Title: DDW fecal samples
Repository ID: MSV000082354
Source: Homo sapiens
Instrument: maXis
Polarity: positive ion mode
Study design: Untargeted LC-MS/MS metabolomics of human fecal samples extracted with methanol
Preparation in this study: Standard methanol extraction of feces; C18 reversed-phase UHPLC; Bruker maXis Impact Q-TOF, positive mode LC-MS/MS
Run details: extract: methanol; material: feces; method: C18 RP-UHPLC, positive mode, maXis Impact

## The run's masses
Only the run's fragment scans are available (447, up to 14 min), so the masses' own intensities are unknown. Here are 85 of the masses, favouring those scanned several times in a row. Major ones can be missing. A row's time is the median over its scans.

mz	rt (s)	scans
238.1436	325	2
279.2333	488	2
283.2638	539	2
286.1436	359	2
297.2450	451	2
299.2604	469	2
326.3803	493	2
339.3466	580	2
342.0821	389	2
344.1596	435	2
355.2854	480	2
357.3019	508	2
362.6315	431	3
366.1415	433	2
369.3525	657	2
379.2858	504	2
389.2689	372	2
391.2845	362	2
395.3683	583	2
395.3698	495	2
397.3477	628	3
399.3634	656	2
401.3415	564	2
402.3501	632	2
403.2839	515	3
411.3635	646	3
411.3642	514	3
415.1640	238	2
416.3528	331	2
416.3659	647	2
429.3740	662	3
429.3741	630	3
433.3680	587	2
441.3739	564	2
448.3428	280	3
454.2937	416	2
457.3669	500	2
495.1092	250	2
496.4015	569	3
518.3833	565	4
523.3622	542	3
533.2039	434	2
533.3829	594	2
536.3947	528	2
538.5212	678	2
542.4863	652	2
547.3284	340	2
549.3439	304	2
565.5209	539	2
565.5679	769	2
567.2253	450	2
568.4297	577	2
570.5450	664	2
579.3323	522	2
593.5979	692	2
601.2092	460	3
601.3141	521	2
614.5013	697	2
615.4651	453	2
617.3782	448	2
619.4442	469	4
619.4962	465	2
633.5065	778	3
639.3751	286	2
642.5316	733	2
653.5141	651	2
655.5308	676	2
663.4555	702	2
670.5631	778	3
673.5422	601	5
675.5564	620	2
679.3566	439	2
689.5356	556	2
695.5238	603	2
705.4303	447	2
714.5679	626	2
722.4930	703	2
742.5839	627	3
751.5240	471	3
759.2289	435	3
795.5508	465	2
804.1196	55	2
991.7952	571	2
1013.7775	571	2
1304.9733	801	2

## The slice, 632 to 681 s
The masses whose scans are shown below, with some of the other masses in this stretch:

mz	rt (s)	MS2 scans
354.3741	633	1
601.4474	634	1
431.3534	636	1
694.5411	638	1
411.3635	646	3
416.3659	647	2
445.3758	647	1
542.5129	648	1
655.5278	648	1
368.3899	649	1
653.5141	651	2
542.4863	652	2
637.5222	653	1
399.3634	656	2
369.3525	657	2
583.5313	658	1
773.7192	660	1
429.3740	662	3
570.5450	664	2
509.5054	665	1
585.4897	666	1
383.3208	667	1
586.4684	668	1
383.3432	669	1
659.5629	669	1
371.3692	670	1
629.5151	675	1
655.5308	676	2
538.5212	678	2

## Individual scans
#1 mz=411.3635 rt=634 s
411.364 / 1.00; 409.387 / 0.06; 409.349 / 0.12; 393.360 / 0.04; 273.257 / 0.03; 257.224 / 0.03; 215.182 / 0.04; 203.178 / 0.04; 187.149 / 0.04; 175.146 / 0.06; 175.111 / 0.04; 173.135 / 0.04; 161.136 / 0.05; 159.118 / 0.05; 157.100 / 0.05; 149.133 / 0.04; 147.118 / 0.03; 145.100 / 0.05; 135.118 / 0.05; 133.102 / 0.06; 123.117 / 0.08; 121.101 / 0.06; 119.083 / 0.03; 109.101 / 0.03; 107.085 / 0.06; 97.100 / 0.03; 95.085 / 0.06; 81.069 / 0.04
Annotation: Best ion formula, uncertain: C29H47O+. (p = 0.89).
Peak assignments:
411.364: C29H47O+ (precursor)
273.257: C20H33+
215.182: C16H23+
203.178: C15H23+
187.149: C14H19+
175.111: C12H15O+
159.118: C12H15+
157.100: C12H13+
149.133: C11H17+
147.118: C11H15+
145.100: C11H13+
135.118: C10H15+
133.102: C10H13+
123.117: C9H15+
121.101: C9H13+
109.101: C8H13+
107.085: C8H11+
97.100: C7H13+
95.085: C7H11+
81.069: C6H9+

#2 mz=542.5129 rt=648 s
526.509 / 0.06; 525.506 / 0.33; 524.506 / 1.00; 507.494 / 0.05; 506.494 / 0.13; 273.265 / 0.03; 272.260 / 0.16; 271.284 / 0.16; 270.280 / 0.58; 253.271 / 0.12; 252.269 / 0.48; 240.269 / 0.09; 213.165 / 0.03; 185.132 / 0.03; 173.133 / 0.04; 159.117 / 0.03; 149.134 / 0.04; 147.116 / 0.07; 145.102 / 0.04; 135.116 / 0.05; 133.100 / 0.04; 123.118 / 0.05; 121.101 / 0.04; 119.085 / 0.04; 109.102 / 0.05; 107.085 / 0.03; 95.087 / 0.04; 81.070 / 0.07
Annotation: C33H68NO4+; most likely C33H67NO4 as [M+H]+. No structure assigned. (p = 0.97). Class: Sphingolipids.
Peak assignments:
524.506: C33H66NO3+
506.494: C33H64NO2+
272.260: C16H34NO2+
270.280: C17H36NO+
252.269: C17H34N+
240.269: C16H34N+
147.116: C11H15+
135.116: C10H15+
133.100: C10H13+
123.118: C9H15+
119.085: C9H11+
109.102: C8H13+
95.087: C7H11+
81.070: C6H9+

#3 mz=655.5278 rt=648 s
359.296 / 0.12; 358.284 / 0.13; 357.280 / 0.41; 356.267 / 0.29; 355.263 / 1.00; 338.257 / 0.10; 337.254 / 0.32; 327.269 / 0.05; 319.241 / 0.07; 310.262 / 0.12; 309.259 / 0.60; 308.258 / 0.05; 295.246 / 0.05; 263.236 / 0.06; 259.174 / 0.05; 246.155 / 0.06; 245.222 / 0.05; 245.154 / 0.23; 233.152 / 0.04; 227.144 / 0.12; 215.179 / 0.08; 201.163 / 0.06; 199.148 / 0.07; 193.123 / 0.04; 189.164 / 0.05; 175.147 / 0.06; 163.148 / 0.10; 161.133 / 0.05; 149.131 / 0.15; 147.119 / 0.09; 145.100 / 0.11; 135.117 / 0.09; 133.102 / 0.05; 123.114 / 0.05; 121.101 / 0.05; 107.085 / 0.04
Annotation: C42H71O5+; most likely C42H70O5 as [M+H]+. No structure assigned. (p = 0.94). Class: Steroids and steroid derivatives.
Peak assignments:
359.296: C24H39O2+
357.280: C24H37O2+
355.263: C24H35O2+
337.254: C24H33O+
327.269: C23H35O+
319.241: C24H31+
309.259: C23H33+
263.236: C18H31O+
245.154: C16H21O2+
227.144: C16H19O+
215.179: C16H23+
201.163: C15H21+
199.148: C15H19+
193.123: C12H17O2+
189.164: C14H21+
175.147: C13H19+
163.148: C12H19+
161.133: C12H17+
149.131: C11H17+
135.117: C10H15+
133.102: C10H13+
121.101: C9H13+
107.085: C8H11+
Possible structures for C42H70O5 [M+H]+ (probability):
12-keto lithocholic acid-oleic acid, CCCCCCCCC=CCCCCCCCC(=O)OC1CCC2(C)C(CCC3C2CC(=O)C2(C)C(C(C)CCC(=O)O)CCC32)C1 (in silico) (0.19)
something else (0.81)

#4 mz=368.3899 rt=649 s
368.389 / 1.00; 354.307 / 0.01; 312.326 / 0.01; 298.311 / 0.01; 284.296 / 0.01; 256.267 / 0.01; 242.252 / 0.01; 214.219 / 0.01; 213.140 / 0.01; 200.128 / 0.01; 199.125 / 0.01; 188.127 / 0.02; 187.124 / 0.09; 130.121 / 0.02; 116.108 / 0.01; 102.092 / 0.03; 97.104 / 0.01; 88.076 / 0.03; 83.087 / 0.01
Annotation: C24H50NO+; most likely C24H49NO as [M+H]+. No structure assigned.

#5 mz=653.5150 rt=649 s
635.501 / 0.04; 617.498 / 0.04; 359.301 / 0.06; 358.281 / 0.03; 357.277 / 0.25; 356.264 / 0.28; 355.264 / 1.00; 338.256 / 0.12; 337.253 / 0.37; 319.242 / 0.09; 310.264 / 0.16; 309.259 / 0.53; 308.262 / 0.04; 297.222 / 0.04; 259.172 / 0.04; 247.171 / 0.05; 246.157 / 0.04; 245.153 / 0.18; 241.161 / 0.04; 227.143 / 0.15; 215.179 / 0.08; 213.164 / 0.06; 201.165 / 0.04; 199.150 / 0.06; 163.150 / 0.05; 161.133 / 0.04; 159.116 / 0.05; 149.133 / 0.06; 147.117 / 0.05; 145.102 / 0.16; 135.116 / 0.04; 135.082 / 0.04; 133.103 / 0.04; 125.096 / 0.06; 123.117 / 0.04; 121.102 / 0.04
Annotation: The ion is C42H69O5+. (p = 0.92).
Peak assignments:
357.277: C24H37O2+
355.264: C24H35O2+
337.253: C24H33O+
319.242: C24H31+
309.259: C23H33+
247.171: C16H23O2+
245.153: C16H21O2+
241.161: C17H21O+
227.143: C16H19O+
215.179: C16H23+
213.164: C16H21+
199.150: C15H19+
163.150: C12H19+
159.116: C12H15+
149.133: C11H17+
147.117: C11H15+
145.102: C11H13+
135.082: C9H11O+
125.096: C8H13O+

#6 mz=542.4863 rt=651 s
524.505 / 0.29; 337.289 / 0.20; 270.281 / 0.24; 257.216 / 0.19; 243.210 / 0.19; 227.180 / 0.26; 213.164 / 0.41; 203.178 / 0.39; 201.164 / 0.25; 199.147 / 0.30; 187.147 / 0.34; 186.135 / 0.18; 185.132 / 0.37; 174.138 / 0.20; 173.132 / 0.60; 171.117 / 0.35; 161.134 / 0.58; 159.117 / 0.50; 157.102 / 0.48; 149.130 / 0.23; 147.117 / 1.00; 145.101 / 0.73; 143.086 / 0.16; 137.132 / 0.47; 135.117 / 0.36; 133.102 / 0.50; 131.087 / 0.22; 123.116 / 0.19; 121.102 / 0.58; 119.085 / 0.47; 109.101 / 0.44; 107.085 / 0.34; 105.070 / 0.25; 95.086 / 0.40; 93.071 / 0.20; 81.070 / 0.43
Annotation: Low-mass fragments fit 171.117 C13H15+, 159.117 C12H15+, 157.102 C12H13+, 145.101 C11H13+, 143.086 C11H11+, 135.117 C10H15+, 133.102 C10H13+, 131.087 C10H11+, 121.102 C9H13+, 109.101 C8H13+, 105.070 C8H9+, 95.086 C7H11+, 93.071 C7H9+, 81.070 C6H9+.

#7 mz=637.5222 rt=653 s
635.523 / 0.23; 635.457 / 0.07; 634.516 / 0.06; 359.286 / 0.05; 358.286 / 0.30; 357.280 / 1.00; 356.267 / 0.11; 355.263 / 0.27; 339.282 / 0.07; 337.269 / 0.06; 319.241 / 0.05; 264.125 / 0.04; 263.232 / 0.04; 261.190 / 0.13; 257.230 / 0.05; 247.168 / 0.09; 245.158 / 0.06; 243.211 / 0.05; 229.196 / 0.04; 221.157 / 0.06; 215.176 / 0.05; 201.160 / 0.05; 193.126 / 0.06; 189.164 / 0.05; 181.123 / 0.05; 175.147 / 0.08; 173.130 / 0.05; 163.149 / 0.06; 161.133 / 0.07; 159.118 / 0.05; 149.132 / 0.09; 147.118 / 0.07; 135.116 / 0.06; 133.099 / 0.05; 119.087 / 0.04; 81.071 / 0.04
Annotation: Comes out with scan 3, and together they fit one molecule, C42H70O5, as [M+H]+ there and [M+H-H2O]+ here. [M+H-H2O]+ of C42H70O5; a weak lead is CCCCCC=CCC=CCCCCCCCC(=O)OC1CCC2(C)C(CCC3C2CC(O)C2(C)C(C(C)CCC(=O)O)CCC32)C1 or something close to it. (p = 0.56).
Peak assignments:
357.280: C24H37O2+
355.263: C24H35O2+
319.241: C24H31+
247.168: C16H23O2+
243.211: C18H27+
229.196: C17H25+
189.164: C14H21+
181.123: C11H17O2+
175.147: C13H19+
163.149: C12H19+
161.133: C12H17+
159.118: C12H15+
149.132: C11H17+
147.118: C11H15+
135.116: C10H15+

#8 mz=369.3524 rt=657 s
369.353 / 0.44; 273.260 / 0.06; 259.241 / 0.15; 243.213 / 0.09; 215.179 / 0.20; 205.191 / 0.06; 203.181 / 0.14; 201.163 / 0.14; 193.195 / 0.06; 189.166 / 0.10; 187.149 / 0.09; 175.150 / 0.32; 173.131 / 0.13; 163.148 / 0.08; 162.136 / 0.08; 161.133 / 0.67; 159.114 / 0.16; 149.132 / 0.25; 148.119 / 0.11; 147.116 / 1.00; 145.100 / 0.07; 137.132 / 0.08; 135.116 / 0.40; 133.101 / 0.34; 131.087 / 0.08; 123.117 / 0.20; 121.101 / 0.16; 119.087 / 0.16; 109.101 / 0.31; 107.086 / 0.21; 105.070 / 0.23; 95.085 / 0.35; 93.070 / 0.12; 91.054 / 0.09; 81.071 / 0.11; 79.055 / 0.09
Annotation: The ion is C27H45+. (p = 1.00). Class: Steroids and steroid derivatives.
Peak assignments:
369.353: C27H45+ (precursor)
273.260: C20H33+
259.241: C19H31+
243.213: C18H27+
215.179: C16H23+
203.181: C15H23+
201.163: C15H21+
193.195: C14H25+
187.149: C14H19+
175.150: C13H19+
173.131: C13H17+
163.148: C12H19+
161.133: C12H17+
149.132: C11H17+
147.116: C11H15+
137.132: C10H17+
135.116: C10H15+
133.101: C10H13+
131.087: C10H11+
123.117: C9H15+
121.101: C9H13+
109.101: C8H13+
107.086: C8H11+
105.070: C8H9+
95.085: C7H11+
93.070: C7H9+
91.054: C7H7+
81.071: C6H9+
79.055: C6H7+

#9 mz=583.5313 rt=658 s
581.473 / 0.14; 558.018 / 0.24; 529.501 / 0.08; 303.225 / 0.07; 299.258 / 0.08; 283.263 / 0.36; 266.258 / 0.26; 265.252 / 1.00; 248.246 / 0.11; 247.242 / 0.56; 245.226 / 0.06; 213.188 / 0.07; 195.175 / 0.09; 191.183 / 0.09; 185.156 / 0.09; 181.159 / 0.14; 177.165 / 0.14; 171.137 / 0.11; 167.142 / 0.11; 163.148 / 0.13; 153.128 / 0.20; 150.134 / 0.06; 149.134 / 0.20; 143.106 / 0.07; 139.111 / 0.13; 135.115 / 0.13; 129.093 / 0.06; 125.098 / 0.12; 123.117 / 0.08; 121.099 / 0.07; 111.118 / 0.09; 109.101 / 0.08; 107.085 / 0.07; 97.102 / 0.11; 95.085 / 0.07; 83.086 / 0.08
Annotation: The ion is C36H71O5+. (p = 0.99). Class: Fatty Acyls.
Peak assignments:
529.501: C36H65O2+
299.258: C18H35O3+
283.263: C18H35O2+
265.252: C18H33O+
247.242: C18H31+
245.226: C18H29+
195.175: C13H23O+
181.159: C12H21O+
177.165: C13H21+
167.142: C11H19O+
163.148: C12H19+
153.128: C10H17O+
149.134: C11H17+
143.106: C8H15O2+
139.111: C9H15O+
125.098: C8H13O+
123.117: C9H15+
111.118: C8H15+
109.101: C8H13+
107.085: C8H11+
97.102: C7H13+
95.085: C7H11+
83.086: C6H11+

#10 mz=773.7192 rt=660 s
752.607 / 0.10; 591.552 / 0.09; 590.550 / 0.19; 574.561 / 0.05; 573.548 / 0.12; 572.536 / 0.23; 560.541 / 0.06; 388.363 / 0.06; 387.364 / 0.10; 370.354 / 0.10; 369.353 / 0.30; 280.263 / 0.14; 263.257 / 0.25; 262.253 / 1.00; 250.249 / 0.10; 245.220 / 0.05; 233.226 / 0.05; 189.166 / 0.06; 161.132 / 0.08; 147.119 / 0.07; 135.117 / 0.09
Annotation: The ion is C54H93O2+. This scan alone may not settle the call. Much of the strong signal is not assigned to this ion.

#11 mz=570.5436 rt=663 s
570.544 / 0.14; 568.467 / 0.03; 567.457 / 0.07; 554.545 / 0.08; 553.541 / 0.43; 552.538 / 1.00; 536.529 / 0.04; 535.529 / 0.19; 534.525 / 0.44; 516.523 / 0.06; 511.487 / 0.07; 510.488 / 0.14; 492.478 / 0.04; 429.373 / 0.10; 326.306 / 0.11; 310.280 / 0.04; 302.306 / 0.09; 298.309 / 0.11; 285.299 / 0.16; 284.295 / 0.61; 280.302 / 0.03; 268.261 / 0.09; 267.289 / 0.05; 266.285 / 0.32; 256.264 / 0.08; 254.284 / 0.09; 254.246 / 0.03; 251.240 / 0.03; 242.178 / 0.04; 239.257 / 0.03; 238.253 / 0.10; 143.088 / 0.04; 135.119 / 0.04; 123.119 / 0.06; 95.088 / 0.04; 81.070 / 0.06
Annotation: A weak lead: Cer 35:0;O3, C35H71NO4, [M+H]+. (p = 0.51).
Peak assignments:
570.544: C35H72NO4+ (precursor)
552.538: C35H70NO3+
534.525: C35H68NO2+
510.488: C32H64NO3+
492.478: C32H62NO2+
326.306: C20H40NO2+
302.306: C18H40NO2+
298.309: C19H40NO+
284.295: C18H38NO+
266.285: C18H36N+
256.264: C16H34NO+
254.284: C17H36N+
238.253: C16H32N+
81.070: C6H9+

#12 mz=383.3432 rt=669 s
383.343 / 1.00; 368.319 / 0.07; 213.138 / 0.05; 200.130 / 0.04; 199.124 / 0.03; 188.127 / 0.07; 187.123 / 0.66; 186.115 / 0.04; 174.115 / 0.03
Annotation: Best ion formula, uncertain: C26H43N2+. (p = 0.82).
Peak assignments:
383.343: C26H43N2+ (precursor)
213.138: C14H17N2+
199.124: C13H15N2+
187.123: C12H15N2+

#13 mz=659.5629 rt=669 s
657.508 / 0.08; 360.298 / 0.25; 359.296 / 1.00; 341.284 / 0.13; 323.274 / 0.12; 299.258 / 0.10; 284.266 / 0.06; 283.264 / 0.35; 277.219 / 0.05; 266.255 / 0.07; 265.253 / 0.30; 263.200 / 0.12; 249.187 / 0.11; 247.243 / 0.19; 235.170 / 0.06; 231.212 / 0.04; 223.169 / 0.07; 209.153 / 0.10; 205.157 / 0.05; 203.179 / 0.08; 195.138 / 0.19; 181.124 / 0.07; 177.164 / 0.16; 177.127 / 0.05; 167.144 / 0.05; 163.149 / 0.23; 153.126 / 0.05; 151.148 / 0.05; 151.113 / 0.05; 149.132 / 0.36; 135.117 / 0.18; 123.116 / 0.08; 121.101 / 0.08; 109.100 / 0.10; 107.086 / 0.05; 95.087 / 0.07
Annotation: C42H75O5+; most likely C42H74O5 as [M+H]+. No structure assigned. (p = 0.86). Class: Steroids and steroid derivatives.
Peak assignments:
359.296: C24H39O2+
341.284: C24H37O+
323.274: C24H35+
299.258: C18H35O3+
283.264: C18H35O2+
277.219: C18H29O2+
265.253: C18H33O+
263.200: C17H27O2+
249.187: C16H25O2+
247.243: C18H31+
235.170: C15H23O2+
231.212: C17H27+
223.169: C14H23O2+
209.153: C13H21O2+
203.179: C15H23+
195.138: C12H19O2+
181.124: C11H17O2+
177.164: C13H21+
177.127: C12H17O+
167.144: C11H19O+
163.149: C12H19+
153.126: C10H17O+
151.148: C11H19+
151.113: C10H15O+
149.132: C11H17+
135.117: C10H15+
123.116: C9H15+
121.101: C9H13+
109.100: C8H13+
107.086: C8H11+
95.087: C7H11+

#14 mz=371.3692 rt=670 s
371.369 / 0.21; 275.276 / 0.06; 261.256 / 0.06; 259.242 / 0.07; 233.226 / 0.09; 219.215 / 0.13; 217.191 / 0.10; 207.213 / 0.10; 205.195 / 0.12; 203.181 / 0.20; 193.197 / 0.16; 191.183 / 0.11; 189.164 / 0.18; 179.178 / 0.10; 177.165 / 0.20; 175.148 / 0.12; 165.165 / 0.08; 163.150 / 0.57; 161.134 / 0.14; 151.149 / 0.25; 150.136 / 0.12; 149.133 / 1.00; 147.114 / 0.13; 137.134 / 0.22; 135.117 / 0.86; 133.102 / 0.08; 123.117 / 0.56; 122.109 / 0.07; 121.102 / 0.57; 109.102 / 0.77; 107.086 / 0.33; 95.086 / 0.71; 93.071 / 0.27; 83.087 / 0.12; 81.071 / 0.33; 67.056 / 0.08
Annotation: The ion is C27H47+. (p = 1.00). Class: Steroids and steroid derivatives.
Peak assignments:
371.369: C27H47+ (precursor)
275.276: C20H35+
261.256: C19H33+
259.242: C19H31+
233.226: C17H29+
207.213: C15H27+
205.195: C15H25+
203.181: C15H23+
193.197: C14H25+
189.164: C14H21+
179.178: C13H23+
177.165: C13H21+
175.148: C13H19+
165.165: C12H21+
151.149: C11H19+
149.133: C11H17+
137.134: C10H17+
135.117: C10H15+
133.102: C10H13+
123.117: C9H15+
121.102: C9H13+
109.102: C8H13+
107.086: C8H11+
95.086: C7H11+
93.071: C7H9+
83.087: C6H11+
81.071: C6H9+
67.056: C5H7+

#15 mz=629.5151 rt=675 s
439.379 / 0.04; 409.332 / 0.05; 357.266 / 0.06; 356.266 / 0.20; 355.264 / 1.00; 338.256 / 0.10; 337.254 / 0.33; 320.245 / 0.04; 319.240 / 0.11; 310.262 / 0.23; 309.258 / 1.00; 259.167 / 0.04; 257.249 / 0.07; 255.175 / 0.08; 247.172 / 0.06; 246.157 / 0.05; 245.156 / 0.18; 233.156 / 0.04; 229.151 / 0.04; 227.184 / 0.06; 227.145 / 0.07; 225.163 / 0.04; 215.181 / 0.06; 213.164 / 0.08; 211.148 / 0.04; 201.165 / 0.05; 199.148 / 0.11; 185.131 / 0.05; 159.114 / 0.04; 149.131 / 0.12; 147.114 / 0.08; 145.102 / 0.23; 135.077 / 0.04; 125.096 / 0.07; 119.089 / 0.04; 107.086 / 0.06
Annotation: C40H69O5+; most likely C40H68O5 as [M+H]+. No structure assigned. (p = 0.93). Class: Steroids and steroid derivatives.
Peak assignments:
409.332: C25H45O4+
355.264: C24H35O2+
337.254: C24H33O+
319.240: C24H31+
309.258: C23H33+
257.249: C16H33O2+
255.175: C18H23O+
227.145: C16H19O+
215.181: C16H23+
213.164: C16H21+
211.148: C16H19+
201.165: C15H21+
199.148: C15H19+
145.102: C11H13+
125.096: C8H13O+
107.086: C8H11+
Possible structures for C40H68O5 [M+H]+ (probability):
CCCCCCCCCCCCCCCC(=O)OC1CCC2(C)C(CCC3C2CC(=O)C2(C)C(C(C)CCC(=O)O)CCC32)C1 (in silico) (0.15)
CCCCCCCCCCCCCCCC(=O)OC(=O)CCC(C)C1CCC2C3CCC4CC(O)CCC4(C)C3CC(=O)C12C (in silico) (0.03)
something else (0.82)

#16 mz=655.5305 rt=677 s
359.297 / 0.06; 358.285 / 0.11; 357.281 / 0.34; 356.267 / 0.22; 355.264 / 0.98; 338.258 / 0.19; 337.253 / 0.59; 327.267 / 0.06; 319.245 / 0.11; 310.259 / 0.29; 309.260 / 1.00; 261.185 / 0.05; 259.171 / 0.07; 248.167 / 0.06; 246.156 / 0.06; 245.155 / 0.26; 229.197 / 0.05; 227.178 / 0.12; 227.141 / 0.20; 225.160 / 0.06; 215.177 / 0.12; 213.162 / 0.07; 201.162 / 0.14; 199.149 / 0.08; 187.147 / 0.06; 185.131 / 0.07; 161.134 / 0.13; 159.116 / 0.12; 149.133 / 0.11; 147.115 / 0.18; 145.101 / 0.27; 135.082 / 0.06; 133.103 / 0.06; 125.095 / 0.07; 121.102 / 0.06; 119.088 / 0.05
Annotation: C42H71O5+; most likely C42H70O5 as [M+H]+. No structure assigned. (p = 0.95). Class: Steroids and steroid derivatives.
Peak assignments:
359.297: C24H39O2+
357.281: C24H37O2+
355.264: C24H35O2+
337.253: C24H33O+
327.267: C23H35O+
319.245: C24H31+
309.260: C23H33+
261.185: C17H25O2+
259.171: C17H23O2+
245.155: C16H21O2+
229.197: C17H25+
213.162: C16H21+
199.149: C15H19+
187.147: C14H19+
161.134: C12H17+
159.116: C12H15+
149.133: C11H17+
145.101: C11H13+
135.082: C9H11O+
133.103: C10H13+
121.102: C9H13+
Possible structures for C42H70O5 [M+H]+ (probability):
12-keto lithocholic acid-oleic acid, CCCCCCCCC=CCCCCCCCC(=O)OC1CCC2(C)C(CCC3C2CC(=O)C2(C)C(C(C)CCC(=O)O)CCC32)C1 (in silico) (0.19)
something else (0.81)

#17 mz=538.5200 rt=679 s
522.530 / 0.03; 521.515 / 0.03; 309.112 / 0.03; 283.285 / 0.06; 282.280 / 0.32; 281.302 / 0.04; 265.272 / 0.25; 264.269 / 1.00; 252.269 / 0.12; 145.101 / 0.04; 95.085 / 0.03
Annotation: Level 3: Cer 18:1;O2/16:0 | C34H67NO3 | [M+H]+. Double-bond positions are not determined.
Peak assignments:
282.280: C18H36NO+
264.269: C18H34N+
252.269: C17H34N+

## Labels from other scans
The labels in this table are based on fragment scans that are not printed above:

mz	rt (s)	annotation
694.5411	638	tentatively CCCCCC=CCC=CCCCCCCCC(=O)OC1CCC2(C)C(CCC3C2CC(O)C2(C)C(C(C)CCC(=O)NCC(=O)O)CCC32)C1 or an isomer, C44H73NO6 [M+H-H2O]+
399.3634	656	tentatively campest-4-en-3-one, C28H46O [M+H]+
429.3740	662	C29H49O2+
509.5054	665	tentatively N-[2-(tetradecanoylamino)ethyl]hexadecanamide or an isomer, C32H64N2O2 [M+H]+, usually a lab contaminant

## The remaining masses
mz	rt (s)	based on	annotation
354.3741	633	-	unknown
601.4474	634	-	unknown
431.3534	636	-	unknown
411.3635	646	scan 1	tentatively C29H47O+
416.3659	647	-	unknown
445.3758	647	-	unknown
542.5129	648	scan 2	probably C33H67NO4 [M+H]+
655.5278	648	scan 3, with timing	probably [M+H]+ of the molecule that gives 637.5222 (C42H70O5)
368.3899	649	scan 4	probably C24H49NO [M+H]+
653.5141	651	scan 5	C42H69O5+
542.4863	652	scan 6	unknown
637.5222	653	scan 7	tentatively CCCCCC=CCC=CCCCCCCCC(=O)OC1CCC2(C)C(CCC3C2CC(O)C2(C)C(C(C)CCC(=O)O)CCC32)C1 or an isomer, C42H70O5 [M+H-H2O]+
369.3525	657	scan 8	C27H45+
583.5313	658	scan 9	C36H71O5+
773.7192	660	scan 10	probably C54H93O2+ (the spectrum may be mixed)
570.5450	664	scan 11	tentatively Cer 35:0;O3, C35H71NO4 [M+H]+
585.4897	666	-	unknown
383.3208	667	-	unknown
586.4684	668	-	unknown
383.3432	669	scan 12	tentatively C26H43N2+
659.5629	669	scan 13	probably C42H74O5 [M+H]+
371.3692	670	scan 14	C27H47+
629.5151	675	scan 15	probably C40H68O5 [M+H]+
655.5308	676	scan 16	probably C42H70O5 [M+H]+
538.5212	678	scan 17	Cer 18:1;O2/16:0, C34H67NO3 [M+H]+

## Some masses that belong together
- At 653 s, 2 masses probably come from one molecule, tentatively CCCCCC=CCC=CCCCCCCCC(=O)OC1CCC2(C)C(CCC3C2CC(O)C2(C)C(C(C)CCC(=O)O)CCC32)C1 or an isomer (C42H70O5): 637.5222 [M+H-H2O]+ and 655.5278 [M+H]+.